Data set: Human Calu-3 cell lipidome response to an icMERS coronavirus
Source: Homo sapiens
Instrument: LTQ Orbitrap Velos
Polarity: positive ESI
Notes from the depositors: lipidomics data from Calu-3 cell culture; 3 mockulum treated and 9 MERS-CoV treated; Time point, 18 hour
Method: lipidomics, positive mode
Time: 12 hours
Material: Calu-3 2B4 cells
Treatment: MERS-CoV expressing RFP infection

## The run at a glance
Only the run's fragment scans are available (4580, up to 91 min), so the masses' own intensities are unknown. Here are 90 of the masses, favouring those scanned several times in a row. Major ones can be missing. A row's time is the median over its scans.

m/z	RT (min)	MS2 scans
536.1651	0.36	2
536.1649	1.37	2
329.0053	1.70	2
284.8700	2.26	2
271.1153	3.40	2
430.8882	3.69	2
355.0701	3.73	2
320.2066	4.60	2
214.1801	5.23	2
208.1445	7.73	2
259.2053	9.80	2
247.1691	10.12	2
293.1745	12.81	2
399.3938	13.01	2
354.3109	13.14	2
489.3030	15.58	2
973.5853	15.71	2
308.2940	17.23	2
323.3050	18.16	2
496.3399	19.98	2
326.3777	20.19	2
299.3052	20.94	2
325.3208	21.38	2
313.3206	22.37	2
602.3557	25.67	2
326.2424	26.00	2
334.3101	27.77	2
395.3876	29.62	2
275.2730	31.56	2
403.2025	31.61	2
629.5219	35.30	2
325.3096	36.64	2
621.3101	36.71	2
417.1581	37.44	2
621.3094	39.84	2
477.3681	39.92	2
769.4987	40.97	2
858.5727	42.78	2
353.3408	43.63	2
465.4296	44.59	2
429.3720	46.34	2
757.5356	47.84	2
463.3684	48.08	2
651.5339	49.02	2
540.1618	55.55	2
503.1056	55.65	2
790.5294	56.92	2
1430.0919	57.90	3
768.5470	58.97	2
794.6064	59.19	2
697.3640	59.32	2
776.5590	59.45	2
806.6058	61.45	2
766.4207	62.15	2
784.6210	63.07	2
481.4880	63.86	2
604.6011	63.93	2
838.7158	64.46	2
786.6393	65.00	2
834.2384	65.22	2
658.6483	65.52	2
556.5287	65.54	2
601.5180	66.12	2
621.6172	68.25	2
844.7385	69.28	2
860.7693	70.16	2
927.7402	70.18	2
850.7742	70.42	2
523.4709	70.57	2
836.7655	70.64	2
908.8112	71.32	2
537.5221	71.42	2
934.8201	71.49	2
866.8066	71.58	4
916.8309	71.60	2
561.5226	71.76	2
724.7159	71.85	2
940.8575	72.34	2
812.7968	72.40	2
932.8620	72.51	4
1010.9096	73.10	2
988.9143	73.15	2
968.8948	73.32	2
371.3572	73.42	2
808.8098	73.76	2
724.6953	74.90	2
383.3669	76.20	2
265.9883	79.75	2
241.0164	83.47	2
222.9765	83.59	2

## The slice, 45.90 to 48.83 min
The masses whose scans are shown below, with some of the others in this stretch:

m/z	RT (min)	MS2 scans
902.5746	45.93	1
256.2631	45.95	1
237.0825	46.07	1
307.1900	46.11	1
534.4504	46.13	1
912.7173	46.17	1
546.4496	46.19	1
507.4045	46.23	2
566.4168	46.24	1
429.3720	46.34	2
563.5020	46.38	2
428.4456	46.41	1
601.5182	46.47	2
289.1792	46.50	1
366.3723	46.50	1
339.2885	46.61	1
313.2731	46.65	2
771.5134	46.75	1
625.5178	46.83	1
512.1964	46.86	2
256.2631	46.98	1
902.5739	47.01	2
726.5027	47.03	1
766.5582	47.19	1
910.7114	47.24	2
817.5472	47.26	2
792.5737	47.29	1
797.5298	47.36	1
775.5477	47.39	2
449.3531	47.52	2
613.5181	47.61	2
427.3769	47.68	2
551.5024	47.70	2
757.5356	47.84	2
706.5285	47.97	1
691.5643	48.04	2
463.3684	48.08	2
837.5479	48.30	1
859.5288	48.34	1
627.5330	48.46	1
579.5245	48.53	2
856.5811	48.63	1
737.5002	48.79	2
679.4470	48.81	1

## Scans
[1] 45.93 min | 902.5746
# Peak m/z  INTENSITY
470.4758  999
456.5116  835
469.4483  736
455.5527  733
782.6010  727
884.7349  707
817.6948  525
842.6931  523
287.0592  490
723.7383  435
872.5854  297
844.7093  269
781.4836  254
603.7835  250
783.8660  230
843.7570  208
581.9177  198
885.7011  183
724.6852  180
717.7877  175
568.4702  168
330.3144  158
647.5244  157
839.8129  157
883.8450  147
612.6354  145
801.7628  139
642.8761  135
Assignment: Tentative composition C47H85NO13P+. A better scan would help confirm this. Much of the strong signal is not assigned to this ion.

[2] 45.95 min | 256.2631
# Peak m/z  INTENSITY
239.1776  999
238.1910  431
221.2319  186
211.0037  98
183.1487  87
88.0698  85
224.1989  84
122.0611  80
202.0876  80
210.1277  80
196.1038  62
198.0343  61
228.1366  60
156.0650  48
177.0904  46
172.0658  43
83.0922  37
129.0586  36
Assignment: Tentative composition C16H34NO+. Much of the strong signal is not assigned to this ion.

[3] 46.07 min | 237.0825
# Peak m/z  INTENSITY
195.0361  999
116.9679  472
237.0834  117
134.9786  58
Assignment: Likely inorganic or metal-containing ion.

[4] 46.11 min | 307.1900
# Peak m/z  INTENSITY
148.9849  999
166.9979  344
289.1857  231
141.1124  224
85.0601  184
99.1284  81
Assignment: Tentative composition C18H27O4+. A better scan would help confirm this. Much of the strong signal is not assigned to this ion.

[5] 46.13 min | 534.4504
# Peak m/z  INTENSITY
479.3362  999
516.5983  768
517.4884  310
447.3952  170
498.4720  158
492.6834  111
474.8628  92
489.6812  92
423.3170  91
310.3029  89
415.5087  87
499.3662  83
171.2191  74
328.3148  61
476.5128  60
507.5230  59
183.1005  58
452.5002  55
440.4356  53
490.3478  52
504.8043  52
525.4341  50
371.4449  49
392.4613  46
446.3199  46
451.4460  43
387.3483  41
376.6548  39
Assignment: The ion is C33H60NO4+. A better scan would help confirm this. Much of the strong signal is not assigned to this ion.

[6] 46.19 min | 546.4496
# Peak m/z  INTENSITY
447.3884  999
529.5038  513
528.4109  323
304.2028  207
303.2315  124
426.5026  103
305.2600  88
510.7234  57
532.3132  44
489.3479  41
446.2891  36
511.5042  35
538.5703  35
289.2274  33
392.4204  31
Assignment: Tentative composition C34H60NO4+. A better scan would help confirm this.

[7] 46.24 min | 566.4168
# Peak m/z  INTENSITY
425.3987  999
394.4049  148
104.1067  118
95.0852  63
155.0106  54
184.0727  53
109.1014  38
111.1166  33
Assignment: The ion is C29H61NO7P+. Class: Glycerophospholipids.
Peak assignments: 95.0852 = C7H11+; 104.1067 = C5H14NO+; 155.0106 = C3H8O5P+; 184.0727 = C5H15NO4P+; 394.4049 = C26H52NO+; 425.3987 = C27H53O3+

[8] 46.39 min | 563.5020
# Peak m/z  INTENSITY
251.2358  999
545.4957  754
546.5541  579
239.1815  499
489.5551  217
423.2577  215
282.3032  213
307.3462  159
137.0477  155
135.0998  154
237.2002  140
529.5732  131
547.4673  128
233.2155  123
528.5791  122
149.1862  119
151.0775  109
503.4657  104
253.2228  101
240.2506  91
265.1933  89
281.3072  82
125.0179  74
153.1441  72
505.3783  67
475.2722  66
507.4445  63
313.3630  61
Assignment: Tentative composition C36H67O4+.

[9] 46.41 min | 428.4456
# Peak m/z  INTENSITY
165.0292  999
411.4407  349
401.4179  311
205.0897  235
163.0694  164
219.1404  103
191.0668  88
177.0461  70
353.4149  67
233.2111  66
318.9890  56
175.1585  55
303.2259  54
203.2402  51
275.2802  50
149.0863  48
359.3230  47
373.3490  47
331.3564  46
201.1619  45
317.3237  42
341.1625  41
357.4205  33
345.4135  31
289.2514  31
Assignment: The ion is C27H58NO2+. A better scan would help confirm this.

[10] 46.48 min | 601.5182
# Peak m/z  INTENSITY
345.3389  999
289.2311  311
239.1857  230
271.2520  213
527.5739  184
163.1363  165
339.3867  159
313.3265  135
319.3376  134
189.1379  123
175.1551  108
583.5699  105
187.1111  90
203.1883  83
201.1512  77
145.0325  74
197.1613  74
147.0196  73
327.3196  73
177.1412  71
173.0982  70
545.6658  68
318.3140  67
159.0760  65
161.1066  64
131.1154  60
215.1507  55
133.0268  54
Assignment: The ion is C39H69O4+. A better scan would help confirm this.

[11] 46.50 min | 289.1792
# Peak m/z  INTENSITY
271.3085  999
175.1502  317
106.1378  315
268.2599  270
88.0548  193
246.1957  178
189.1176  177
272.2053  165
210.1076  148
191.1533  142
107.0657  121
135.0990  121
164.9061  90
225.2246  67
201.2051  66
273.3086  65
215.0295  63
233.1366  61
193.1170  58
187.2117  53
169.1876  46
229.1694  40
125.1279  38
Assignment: The ion is C18H25O3+. A better scan would help confirm this. Much of the strong signal is not assigned to this ion.

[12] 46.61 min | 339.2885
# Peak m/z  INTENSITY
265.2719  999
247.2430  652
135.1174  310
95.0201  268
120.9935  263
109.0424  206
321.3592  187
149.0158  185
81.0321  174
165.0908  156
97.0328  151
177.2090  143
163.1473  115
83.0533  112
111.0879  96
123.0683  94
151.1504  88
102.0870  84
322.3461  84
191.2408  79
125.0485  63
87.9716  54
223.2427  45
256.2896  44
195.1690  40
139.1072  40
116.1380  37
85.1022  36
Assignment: Tentative composition C21H39O3+.

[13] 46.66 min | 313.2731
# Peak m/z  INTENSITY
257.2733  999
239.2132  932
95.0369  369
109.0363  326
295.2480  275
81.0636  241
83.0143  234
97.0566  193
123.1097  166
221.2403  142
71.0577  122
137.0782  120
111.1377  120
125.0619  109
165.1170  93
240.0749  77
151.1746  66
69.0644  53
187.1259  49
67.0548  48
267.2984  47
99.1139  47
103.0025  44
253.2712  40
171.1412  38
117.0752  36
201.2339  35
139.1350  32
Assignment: The ion is C19H37O3+. A better scan would help confirm this. Much of the strong signal is not assigned to this ion.

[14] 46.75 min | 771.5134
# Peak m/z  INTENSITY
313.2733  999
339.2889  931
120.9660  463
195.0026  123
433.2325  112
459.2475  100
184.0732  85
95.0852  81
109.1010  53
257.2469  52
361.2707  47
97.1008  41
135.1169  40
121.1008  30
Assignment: Tentative composition C40H77NaO10P+.
Peak assignments: 95.0852 = C7H11+; 97.1008 = C7H13+; 109.1010 = C8H13+; 195.0026 = C3H9NaO6P+; 257.2469 = C16H33O2+; 313.2733 = C19H37O3+; 339.2889 = C21H39O3+; 361.2707 = C21H38NaO3+; 433.2325 = C19H39NaO7P+; 459.2475 = C21H41NaO7P+

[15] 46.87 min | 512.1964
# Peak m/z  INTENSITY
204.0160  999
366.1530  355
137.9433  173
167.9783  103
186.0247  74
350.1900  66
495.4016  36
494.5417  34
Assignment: The ion is C20H34NO14+. A better scan would help confirm this. Much of the strong signal is not assigned to this ion.

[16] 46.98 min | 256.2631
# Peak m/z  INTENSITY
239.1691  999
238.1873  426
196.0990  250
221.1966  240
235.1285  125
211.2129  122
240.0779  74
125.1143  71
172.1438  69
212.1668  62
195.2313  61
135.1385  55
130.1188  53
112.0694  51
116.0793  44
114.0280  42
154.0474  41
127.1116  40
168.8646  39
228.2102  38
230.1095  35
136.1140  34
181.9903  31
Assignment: Tentative composition C16H34NO+. Much of the strong signal is not assigned to this ion.

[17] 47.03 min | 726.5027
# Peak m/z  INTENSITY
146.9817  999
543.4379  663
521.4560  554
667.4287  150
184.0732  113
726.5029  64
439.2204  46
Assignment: Ion C38H74NNaO8P+, likely [M+Na]+ of C38H74NO8P; structure open. Class: Glycerophospholipids.
Peak assignments: 146.9817 = C2H5NaO4P+; 439.2204 = C21H37NaO6P+; 543.4379 = C33H60NaO4+; 667.4287 = C35H65NaO8P+ (loss of C3H9N); 726.5029 = C38H74NNaO8P+ precursor

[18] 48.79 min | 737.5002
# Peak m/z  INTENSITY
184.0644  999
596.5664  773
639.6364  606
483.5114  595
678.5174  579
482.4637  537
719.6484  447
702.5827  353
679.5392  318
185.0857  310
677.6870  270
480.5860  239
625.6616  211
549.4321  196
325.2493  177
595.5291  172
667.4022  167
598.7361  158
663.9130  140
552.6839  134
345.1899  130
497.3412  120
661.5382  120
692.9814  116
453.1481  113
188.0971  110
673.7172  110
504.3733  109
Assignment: Tentative composition C44H70N2O5P+. Another ion of the same compound would help confirm this.

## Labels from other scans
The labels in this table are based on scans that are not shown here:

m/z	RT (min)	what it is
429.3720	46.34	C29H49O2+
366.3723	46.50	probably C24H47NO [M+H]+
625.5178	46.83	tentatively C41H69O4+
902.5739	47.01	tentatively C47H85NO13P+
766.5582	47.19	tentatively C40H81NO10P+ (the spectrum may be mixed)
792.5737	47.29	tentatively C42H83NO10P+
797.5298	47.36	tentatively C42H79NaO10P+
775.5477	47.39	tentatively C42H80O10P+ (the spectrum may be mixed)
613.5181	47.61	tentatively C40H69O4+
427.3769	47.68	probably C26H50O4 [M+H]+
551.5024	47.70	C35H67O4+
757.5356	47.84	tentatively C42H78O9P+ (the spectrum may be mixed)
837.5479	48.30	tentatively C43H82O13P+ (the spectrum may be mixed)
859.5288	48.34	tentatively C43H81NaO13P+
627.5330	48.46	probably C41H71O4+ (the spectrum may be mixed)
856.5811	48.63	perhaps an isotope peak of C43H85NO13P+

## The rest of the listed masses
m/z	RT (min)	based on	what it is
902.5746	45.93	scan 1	tentatively C47H85NO13P+ (the spectrum may be mixed)
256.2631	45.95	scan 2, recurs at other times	tentatively C16H34NO+ (the spectrum may be mixed) (perhaps background, or a peak's tail)
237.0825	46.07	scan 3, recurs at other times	probably an inorganic or metal-containing ion (perhaps background, or a peak's tail)
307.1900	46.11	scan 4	tentatively C18H27O4+ (the spectrum may be mixed)
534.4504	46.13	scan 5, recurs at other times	probably C33H60NO4+ (the spectrum may be mixed) (perhaps background, or a peak's tail)
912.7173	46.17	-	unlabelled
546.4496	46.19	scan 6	tentatively C34H60NO4+
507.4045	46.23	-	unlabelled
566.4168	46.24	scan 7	C29H61NO7P+
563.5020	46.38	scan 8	tentatively C36H67O4+
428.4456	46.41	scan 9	probably C27H58NO2+
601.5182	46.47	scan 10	probably C39H69O4+
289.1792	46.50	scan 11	probably C18H25O3+ (the spectrum may be mixed)
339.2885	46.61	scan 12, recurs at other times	tentatively C21H39O3+ (perhaps background, or a peak's tail)
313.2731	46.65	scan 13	probably C19H37O3+ (the spectrum may be mixed)
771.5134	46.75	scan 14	tentatively C40H77NaO10P+
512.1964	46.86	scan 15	probably C20H34NO14+ (the spectrum may be mixed)
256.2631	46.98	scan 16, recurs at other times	tentatively C16H34NO+ (the spectrum may be mixed) (perhaps background, or a peak's tail)
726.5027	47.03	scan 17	probably C38H74NO8P [M+Na]+
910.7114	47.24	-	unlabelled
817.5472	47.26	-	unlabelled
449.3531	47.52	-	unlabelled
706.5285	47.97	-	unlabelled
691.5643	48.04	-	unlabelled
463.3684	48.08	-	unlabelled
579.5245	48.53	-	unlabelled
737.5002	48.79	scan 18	tentatively C44H70N2O5P+
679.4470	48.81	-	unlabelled